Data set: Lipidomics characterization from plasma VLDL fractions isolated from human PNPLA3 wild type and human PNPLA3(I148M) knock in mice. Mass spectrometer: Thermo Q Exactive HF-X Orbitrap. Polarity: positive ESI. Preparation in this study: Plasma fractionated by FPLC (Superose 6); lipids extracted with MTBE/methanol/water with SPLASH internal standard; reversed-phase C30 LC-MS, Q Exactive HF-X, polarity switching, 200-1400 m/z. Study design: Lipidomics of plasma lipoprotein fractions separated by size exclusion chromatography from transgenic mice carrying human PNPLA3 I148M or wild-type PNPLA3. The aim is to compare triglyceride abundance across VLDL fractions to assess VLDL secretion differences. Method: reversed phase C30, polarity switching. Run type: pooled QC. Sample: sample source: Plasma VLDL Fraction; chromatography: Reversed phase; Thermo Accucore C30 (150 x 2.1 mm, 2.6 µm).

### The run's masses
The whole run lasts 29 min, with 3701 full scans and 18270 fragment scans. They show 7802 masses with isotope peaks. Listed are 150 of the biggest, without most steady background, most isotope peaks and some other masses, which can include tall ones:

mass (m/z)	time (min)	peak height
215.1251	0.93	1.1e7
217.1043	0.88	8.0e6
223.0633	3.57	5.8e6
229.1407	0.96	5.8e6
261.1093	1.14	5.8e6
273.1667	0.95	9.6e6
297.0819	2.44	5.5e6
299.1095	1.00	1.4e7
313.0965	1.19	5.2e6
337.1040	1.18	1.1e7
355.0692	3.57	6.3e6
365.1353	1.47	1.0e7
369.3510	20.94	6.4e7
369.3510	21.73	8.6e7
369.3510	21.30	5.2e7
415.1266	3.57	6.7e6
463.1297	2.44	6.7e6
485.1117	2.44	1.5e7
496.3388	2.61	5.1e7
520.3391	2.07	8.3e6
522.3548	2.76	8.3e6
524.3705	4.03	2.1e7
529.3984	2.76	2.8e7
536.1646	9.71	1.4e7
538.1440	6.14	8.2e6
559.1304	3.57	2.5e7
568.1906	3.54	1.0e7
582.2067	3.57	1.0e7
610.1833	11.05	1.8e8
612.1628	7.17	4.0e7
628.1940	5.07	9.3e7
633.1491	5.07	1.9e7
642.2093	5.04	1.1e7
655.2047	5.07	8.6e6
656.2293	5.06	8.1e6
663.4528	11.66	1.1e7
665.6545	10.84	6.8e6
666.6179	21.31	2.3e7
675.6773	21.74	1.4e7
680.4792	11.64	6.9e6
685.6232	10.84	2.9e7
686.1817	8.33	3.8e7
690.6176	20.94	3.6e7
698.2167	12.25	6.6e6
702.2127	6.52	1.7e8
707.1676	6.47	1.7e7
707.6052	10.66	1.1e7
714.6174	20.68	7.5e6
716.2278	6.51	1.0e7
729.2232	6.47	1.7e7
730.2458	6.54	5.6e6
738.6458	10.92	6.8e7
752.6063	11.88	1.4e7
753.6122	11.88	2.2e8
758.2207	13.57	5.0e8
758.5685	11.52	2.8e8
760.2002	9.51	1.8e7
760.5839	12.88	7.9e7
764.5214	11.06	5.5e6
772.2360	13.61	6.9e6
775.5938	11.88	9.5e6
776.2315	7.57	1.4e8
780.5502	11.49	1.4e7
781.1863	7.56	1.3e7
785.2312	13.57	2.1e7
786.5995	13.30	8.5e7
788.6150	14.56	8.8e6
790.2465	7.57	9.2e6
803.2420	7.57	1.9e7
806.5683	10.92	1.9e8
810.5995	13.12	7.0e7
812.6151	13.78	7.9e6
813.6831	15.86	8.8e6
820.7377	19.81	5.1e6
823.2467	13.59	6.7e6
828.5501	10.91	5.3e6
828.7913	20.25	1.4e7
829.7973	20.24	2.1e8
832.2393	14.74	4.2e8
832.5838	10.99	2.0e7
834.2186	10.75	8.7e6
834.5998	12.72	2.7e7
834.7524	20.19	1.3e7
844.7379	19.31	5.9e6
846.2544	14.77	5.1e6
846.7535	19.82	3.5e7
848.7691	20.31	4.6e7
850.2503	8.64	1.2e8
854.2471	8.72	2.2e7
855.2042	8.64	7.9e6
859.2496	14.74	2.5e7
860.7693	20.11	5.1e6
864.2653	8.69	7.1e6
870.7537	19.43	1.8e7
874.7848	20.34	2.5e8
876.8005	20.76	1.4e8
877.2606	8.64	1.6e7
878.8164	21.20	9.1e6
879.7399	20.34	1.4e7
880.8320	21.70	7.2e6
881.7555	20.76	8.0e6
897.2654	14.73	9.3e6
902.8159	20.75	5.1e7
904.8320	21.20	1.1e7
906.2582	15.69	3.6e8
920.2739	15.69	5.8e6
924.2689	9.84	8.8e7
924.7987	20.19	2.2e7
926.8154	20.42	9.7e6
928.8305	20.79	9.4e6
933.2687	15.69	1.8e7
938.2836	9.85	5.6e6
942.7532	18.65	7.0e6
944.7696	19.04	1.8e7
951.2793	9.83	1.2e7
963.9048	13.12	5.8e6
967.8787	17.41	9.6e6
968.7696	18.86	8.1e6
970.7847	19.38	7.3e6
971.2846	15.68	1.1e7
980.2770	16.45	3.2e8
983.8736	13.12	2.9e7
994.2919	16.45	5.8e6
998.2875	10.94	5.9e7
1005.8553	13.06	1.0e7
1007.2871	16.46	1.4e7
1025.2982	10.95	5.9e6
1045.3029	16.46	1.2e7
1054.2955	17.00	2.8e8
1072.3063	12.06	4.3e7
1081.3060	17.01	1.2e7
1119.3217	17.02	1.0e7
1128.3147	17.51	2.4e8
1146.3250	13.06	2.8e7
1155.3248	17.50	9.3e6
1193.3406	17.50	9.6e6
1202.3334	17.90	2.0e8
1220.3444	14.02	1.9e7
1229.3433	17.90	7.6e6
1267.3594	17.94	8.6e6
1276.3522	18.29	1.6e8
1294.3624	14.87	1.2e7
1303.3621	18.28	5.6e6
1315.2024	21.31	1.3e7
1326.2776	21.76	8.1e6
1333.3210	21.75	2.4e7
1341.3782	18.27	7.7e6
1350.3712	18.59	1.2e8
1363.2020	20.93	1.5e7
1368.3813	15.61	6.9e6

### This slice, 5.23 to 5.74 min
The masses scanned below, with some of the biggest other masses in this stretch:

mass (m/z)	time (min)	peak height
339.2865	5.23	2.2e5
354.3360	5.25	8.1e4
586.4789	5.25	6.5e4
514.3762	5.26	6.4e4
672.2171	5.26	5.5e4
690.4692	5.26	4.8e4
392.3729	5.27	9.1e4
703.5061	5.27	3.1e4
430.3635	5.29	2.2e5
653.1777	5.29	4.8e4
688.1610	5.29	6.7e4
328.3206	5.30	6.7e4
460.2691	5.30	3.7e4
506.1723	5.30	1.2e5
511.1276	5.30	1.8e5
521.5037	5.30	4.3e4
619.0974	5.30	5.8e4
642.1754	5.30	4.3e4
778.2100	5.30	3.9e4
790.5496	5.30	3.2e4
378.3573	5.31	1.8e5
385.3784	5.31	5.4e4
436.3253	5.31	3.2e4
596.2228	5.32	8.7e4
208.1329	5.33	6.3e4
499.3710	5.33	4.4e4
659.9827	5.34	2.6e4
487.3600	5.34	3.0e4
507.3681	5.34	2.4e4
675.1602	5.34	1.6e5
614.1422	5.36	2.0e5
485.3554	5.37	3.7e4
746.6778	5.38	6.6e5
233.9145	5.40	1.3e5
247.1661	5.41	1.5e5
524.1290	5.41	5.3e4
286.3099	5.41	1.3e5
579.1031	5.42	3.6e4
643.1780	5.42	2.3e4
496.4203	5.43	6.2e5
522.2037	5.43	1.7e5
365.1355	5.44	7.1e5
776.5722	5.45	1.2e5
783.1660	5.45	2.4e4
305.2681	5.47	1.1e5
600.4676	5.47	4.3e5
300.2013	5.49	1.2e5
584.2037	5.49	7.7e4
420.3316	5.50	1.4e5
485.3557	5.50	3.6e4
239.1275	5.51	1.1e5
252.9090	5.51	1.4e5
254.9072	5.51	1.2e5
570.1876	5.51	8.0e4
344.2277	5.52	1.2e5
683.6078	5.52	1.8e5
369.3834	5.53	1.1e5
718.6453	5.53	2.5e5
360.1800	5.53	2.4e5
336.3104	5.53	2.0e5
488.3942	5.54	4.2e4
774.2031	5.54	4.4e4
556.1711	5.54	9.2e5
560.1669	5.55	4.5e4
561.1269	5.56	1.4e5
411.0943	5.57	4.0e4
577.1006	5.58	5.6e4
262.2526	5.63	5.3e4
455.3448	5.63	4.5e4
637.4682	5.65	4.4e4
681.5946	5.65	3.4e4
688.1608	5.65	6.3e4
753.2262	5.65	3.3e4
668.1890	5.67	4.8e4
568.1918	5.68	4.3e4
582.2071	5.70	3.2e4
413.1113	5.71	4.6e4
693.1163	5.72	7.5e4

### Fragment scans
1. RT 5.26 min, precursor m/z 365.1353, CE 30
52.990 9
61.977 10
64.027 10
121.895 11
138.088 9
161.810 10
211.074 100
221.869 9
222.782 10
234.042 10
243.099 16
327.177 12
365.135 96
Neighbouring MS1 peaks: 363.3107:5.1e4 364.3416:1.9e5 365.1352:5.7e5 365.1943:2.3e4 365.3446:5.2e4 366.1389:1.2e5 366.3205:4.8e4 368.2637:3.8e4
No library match. No confident formula.

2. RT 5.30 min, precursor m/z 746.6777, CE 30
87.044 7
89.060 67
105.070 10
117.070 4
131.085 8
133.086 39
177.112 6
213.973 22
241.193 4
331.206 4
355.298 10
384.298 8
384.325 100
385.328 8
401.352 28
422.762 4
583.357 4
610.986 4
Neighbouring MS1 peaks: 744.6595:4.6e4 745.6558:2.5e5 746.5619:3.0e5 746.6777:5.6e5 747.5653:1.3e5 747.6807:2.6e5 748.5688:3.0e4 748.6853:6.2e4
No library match. No confident formula. Fragments with one fitting formula: 133.086 C6H13O3+, 131.085 C10H11+, 105.070 C8H9+, 89.060 C4H9O2+, 87.044 C4H7O2+.

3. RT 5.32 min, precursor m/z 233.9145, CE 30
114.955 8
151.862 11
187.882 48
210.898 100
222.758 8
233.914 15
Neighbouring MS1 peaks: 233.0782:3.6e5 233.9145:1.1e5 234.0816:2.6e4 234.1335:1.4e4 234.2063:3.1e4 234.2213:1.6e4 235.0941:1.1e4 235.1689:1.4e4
Reads as inorganic or metal-containing ion. (p = 0.80)

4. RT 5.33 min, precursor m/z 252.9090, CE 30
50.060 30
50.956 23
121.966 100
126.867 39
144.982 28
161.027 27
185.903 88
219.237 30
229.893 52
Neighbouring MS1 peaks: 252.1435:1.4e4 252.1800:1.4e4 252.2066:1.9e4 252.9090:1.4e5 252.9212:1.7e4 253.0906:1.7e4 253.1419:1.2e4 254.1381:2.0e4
Reads as inorganic or metal-containing ion. (p = 0.80)

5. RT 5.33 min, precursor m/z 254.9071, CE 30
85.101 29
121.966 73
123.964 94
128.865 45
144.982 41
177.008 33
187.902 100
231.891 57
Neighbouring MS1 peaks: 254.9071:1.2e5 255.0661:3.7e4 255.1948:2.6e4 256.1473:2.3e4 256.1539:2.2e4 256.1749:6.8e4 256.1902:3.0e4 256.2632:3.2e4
Reads as inorganic or metal-containing ion. (p = 0.80)

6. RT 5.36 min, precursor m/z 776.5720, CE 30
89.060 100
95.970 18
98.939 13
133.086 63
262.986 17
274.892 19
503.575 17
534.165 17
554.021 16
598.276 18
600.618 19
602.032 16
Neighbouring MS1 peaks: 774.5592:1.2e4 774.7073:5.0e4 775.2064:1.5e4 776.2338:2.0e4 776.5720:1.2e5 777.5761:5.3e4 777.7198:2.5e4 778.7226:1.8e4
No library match. No confident formula. Fragments with one fitting formula: 133.086 C6H13O3+, 89.060 C4H9O2+.

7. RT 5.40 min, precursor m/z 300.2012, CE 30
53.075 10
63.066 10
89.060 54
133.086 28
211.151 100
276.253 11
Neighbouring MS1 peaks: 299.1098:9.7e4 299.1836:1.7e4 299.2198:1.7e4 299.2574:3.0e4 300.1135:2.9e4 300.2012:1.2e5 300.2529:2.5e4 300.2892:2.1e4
Tentative composition C12H30NO7+. This ion alone may not settle the call. Some main peaks are unassigned, so the spectrum may be mixed.

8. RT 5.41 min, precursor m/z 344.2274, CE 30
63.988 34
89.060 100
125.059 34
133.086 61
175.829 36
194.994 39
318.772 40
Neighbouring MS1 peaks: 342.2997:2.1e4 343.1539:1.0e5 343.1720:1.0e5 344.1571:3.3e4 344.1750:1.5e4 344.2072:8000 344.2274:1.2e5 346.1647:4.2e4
[M+NH4]+ of C14H30O8; best candidate, uncertain: heptaethylene glycol, OCCOCCOCCOCCOCCOCCOCCO. (p = 0.64).
Fragment ions: 89.060 = C4H9O2+; 125.059 = C7H9O2+; 133.086 = C6H13O3+
Ranked candidates for C14H30O8 [M+NH4]+: heptaethylene glycol, OCCOCCOCCOCCOCCOCCOCCO (0.64); something else (0.36)

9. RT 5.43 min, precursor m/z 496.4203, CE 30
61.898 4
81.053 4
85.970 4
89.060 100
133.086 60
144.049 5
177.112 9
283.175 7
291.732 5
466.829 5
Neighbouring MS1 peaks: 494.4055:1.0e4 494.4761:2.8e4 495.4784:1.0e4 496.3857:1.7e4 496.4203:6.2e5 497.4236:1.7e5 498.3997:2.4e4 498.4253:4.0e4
Likely formula C26H54O7 ([M+NH4]+, ion C26H58NO7+). (p = 0.89).
Fragment ions: 283.175 = C12H27O7+

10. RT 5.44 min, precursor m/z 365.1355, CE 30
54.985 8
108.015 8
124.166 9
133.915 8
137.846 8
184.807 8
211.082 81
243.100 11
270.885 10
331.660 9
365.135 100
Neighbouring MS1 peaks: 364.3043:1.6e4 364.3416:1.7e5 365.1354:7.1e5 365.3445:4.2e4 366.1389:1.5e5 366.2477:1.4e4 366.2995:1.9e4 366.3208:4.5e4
Tentative composition C20H22NaO5+. This ion alone may not settle the call.

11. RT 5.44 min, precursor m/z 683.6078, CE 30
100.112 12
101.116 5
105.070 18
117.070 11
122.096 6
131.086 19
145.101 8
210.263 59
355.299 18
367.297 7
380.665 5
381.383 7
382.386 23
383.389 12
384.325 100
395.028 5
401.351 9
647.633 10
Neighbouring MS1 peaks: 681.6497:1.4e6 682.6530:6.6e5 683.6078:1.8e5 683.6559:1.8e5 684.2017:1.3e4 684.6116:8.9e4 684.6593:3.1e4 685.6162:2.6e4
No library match. No confident formula. Precursor loses HCl to 647.633. Fragments with one fitting formula: 145.101 C11H13+, 131.086 C10H11+, 122.096 C8H12N+, 117.070 C9H9+, 105.070 C8H9+, 100.112 C6H14N+.

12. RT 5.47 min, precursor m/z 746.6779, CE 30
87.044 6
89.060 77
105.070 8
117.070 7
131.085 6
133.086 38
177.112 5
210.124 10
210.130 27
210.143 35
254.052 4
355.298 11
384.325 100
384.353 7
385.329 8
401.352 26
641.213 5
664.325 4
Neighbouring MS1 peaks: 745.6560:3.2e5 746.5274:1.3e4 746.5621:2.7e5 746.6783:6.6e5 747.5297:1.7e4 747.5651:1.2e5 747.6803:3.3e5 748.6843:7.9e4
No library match. No confident formula. Fragments with one fitting formula: 133.086 C6H13O3+, 131.085 C10H11+, 117.070 C9H9+, 105.070 C8H9+, 89.060 C4H9O2+, 87.044 C4H7O2+.

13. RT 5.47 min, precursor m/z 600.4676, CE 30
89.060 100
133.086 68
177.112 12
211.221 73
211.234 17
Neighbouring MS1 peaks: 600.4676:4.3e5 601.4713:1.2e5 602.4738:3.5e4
Tentatively Polidocanol, CCCCCCCCCCCCOCCOCCOCCOCCOCCOCCOCCOCCOCCO or a related isomer (C30H62O10, [M+NH4]+). (p = 0.61). Likely class: Organooxygen compounds.
Fragment ions: 89.060 = C4H9O2+; 133.086 = C6H13O3+; 177.112 = C8H17O4+

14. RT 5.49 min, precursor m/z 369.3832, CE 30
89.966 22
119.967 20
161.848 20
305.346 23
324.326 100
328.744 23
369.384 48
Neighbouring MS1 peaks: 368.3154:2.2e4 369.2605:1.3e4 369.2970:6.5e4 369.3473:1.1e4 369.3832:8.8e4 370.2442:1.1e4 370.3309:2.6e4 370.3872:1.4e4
Ion formula C23H49N2O+; adduct and structure open.

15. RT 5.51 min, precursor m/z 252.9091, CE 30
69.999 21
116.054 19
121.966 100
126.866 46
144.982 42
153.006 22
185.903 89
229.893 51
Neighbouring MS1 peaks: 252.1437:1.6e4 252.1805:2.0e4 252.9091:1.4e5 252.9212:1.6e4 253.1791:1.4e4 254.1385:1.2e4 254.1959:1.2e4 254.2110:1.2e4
Reads as inorganic or metal-containing ion. (p = 0.80)

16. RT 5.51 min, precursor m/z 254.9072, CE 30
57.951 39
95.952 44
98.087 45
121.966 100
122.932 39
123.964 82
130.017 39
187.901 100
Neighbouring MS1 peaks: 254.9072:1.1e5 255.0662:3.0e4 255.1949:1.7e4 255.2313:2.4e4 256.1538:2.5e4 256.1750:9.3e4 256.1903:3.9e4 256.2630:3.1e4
Reads as inorganic or metal-containing ion. (p = 0.65)

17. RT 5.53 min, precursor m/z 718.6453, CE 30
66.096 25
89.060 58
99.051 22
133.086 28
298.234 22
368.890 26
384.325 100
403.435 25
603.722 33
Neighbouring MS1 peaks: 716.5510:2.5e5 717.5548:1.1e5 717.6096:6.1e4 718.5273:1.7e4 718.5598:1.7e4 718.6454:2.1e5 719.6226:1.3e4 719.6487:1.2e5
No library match. No confident formula. Fragments with one fitting formula: 133.086 C6H13O3+, 89.060 C4H9O2+.

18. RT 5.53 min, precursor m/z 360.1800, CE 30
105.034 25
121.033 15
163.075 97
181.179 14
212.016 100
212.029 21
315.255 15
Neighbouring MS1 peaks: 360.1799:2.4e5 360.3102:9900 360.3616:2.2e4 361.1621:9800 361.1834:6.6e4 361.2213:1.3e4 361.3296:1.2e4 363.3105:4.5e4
Tentative composition C20H26NO5+. This ion alone may not settle the call. Some main peaks are unassigned, so the spectrum may be mixed.

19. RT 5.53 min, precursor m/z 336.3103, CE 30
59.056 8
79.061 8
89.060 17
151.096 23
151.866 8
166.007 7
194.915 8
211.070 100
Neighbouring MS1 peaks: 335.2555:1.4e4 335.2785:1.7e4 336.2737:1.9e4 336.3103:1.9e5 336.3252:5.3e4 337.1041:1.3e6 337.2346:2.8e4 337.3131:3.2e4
Tentative composition C18H42NO4+. This scan alone may not settle the call. Some main peaks are unassigned, so the spectrum may be mixed.

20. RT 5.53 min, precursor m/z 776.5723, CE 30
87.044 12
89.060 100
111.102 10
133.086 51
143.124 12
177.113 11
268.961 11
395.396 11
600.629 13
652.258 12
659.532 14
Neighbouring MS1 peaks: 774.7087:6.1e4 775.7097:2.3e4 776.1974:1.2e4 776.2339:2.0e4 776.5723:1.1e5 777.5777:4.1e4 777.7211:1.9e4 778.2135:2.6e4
Tentative composition C38H82NO14+. (p = 0.59).
Fragment ions: 87.044 = C4H7O2+; 89.060 = C4H9O2+; 133.086 = C6H13O3+; 177.113 = C8H17O4+
Ranked candidates for C38H78O14 [M+NH4]+: CCCCCCCCCCCCOCCOCCOCCOCCOCCOCCOCCOCCOCCOCCOCCOCCOCCO (0.27); something else (0.73)

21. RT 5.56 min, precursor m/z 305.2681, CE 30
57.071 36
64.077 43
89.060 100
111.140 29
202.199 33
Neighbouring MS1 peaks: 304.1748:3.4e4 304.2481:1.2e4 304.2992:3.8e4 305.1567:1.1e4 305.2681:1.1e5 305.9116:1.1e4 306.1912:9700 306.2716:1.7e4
Ion formula C17H37O4+; adduct and structure open. (p = 0.90). Likely class: Organooxygen compounds.
Fragment ions: 57.071 = C4H9+
Ranked candidates for C17H36O4 [M+H]+: 2-[2-(2-undecoxyethoxy)ethoxy]ethanol, CCCCCCCCCCCOCCOCCOCCO (0.26); 2-[2-[2-(8-methyldecoxy)ethoxy]ethoxy]ethanol, CCC(C)CCCCCCCOCCOCCOCCO (0.09); 2-[2-[2-(9-methyldecoxy)ethoxy]ethoxy]ethanol, CC(C)CCCCCCCCOCCOCCOCCO (0.07); something else (0.58)

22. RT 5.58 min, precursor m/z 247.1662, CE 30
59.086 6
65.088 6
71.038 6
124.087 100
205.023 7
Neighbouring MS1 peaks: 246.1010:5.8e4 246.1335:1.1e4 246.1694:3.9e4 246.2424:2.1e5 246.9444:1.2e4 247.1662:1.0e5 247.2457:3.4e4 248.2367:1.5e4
Possibly a dimer of the ion at 124.087. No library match. Ranked ion formulas (unconfirmed): C12H19N6+ 0.65. If C12H19N6+: fragment formulas: 124.087 C6H10N3+, 59.086 C4H11+.

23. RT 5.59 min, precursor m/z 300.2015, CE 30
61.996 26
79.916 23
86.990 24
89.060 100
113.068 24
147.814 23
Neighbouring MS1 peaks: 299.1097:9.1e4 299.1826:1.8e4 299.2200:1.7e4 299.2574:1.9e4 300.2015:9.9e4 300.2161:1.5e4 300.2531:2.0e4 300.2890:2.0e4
Tentative composition C12H30NO7+. This ion alone may not settle the call.

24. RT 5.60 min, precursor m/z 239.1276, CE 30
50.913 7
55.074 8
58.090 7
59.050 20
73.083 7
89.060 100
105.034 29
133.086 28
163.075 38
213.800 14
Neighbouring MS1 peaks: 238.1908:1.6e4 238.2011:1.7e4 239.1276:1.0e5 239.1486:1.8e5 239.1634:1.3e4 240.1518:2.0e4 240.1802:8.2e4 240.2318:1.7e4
Likely formula C13H18O4 ([M+H]+, ion C13H19O4+). (p = 0.91) Likely class: Benzene and substituted derivatives. This scan alone may not settle the call. The spectrum may be mixed.
Fragment ions: 59.050 = C3H7O+; 89.060 = C4H9O2+; 105.034 = C7H5O+; 133.086 = C6H13O3+; 163.075 = C10H11O2+

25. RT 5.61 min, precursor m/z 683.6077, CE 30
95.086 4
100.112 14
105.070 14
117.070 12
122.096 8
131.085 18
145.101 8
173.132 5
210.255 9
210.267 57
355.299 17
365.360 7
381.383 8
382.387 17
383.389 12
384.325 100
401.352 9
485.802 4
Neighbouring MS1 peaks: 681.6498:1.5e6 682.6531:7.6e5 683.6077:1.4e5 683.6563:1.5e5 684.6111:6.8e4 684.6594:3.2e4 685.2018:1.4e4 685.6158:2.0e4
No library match. No confident formula. Fragments with one fitting formula: 173.132 C13H17+, 145.101 C11H13+, 131.085 C10H11+, 122.096 C8H12N+, 117.070 C9H9+, 105.070 C8H9+, 100.112 C6H14N+. The spectrum may be mixed.

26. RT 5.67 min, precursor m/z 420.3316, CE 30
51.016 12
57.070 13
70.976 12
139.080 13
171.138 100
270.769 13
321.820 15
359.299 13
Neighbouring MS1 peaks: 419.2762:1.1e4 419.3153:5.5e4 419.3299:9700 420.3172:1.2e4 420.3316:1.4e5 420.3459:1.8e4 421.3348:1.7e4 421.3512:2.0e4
Tentatively Triethylene glycol bis(2-ethylhexanoate), CCCCC(CC)C(=O)OCCOCCOCCOC(=O)C(CC)CCCC or a related isomer (C22H42O6, [M+NH4]+). (p = 0.52).
Fragment ions: 57.070 = C4H9+; 171.138 = C10H19O2+
Ranked candidates for C22H42O6 [M+NH4]+: Triethylene glycol bis(2-ethylhexanoate), CCCCC(CC)C(=O)OCCOCCOCCOC(=O)C(CC)CCCC (0.16); 2-[2-[2-(2-ethylhexanoyloxy)ethoxy]ethoxy]ethyl octanoate, CCCCCCCC(=O)OCCOCCOCCOC(=O)C(CC)CCCC (0.03); something else (0.81)

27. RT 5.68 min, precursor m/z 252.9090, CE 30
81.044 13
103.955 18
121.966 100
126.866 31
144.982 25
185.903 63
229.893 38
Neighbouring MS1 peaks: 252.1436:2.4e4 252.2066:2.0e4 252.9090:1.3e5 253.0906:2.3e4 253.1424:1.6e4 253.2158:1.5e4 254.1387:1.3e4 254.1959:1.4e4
Reads as inorganic or metal-containing ion. (p = 0.80)

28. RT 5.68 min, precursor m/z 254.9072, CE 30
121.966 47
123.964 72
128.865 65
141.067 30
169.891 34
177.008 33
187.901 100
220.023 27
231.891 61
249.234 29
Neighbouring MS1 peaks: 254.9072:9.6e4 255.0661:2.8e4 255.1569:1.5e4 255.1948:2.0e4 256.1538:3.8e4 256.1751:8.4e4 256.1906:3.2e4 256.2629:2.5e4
Reads as inorganic or metal-containing ion. (p = 0.80)

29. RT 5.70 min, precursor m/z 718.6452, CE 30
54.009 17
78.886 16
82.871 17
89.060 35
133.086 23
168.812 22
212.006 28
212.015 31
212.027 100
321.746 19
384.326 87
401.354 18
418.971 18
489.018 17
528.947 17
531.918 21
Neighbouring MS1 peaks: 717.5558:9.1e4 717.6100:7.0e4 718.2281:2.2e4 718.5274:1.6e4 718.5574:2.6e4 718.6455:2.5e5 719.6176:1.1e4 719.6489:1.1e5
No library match. No confident formula. Fragments with one fitting formula: 133.086 C6H13O3+, 89.060 C4H9O2+.

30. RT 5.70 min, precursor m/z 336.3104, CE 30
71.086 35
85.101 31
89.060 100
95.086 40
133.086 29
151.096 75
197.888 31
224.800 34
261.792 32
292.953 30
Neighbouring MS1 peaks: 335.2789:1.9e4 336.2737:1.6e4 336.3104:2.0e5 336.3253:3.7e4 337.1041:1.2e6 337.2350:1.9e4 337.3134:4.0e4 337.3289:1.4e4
[M+NH4]+ of C18H38O4; probably Triethylene Glycol Monododecyl Ether, CCCCCCCCCCCCOCCOCCOCCO or a near isomer. (p = 0.89). Likely class: Organooxygen compounds.
Fragment ions: 71.086 = C5H11+; 85.101 = C6H13+; 95.086 = C7H11+; 151.096 = C6H15O4+
Ranked candidates for C18H38O4 [M+NH4]+: Triethylene Glycol Monododecyl Ether, CCCCCCCCCCCCOCCOCCOCCO (0.36); 2-[2-[2-(10-methylundecoxy)ethoxy]ethoxy]ethanol, CC(C)CCCCCCCCCOCCOCCOCCO (0.03); something else (0.61)

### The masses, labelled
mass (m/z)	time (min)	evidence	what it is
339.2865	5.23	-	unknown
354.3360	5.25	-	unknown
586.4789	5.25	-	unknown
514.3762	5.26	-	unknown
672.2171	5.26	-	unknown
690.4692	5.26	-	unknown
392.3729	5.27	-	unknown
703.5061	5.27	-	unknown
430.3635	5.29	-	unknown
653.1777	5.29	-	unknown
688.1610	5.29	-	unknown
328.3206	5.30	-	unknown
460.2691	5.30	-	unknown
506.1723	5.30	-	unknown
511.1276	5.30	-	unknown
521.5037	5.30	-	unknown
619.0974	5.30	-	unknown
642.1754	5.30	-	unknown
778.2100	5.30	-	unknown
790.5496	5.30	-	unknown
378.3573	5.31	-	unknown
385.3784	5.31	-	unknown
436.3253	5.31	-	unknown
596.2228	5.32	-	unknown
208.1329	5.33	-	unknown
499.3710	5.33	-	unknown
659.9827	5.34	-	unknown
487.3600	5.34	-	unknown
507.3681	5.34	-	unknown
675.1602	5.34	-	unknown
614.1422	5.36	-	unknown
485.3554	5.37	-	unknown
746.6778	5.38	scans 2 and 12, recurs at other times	unknown (perhaps background, or a peak's tail)
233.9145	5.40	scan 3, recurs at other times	probably an inorganic or metal-containing ion (perhaps background, or a peak's tail)
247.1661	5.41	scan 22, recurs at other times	unknown (perhaps background, or a peak's tail)
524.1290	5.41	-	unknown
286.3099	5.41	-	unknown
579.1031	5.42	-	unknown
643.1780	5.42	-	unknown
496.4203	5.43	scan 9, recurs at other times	probably C26H54O7 [M+NH4]+ (perhaps background, or a peak's tail)
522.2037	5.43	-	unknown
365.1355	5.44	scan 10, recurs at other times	tentatively C20H22NaO5+ (perhaps background, or a peak's tail)
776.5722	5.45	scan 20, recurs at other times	tentatively C38H82NO14+ (perhaps background, or a peak's tail)
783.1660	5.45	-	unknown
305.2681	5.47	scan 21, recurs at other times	C17H37O4+ (perhaps background, or a peak's tail)
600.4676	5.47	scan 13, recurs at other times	tentatively Polidocanol or an isomer, C30H62O10 [M+NH4]+, usually a lab contaminant (perhaps background, or a peak's tail)
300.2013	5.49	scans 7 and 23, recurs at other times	tentatively C12H30NO7+ (the spectrum may be mixed) (perhaps background, or a peak's tail)
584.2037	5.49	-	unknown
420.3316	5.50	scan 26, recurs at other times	tentatively Triethylene glycol bis(2-ethylhexanoate) or an isomer, C22H42O6 [M+NH4]+, usually a lab contaminant (perhaps background, or a peak's tail)
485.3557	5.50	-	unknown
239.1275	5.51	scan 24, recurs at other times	probably C13H18O4 [M+H]+ (the spectrum may be mixed) (perhaps background, or a peak's tail)
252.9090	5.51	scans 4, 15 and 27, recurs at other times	probably an inorganic or metal-containing ion (perhaps background, or a peak's tail)
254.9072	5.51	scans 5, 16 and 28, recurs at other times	probably an inorganic or metal-containing ion (perhaps background, or a peak's tail)
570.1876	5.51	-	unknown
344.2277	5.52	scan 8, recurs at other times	tentatively heptaethylene glycol, C14H30O8 [M+NH4]+, usually a lab contaminant (perhaps background, or a peak's tail)
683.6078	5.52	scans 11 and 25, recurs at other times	unknown (perhaps background, or a peak's tail)
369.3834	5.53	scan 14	probably C23H49N2O+
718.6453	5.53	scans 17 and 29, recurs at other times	unknown (perhaps background, or a peak's tail)
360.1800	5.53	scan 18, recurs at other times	tentatively C20H26NO5+ (the spectrum may be mixed) (perhaps background, or a peak's tail)
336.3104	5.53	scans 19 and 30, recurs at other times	likely Triethylene Glycol Monododecyl Ether or an isomer, C18H38O4 [M+NH4]+, usually a lab contaminant (perhaps background, or a peak's tail)
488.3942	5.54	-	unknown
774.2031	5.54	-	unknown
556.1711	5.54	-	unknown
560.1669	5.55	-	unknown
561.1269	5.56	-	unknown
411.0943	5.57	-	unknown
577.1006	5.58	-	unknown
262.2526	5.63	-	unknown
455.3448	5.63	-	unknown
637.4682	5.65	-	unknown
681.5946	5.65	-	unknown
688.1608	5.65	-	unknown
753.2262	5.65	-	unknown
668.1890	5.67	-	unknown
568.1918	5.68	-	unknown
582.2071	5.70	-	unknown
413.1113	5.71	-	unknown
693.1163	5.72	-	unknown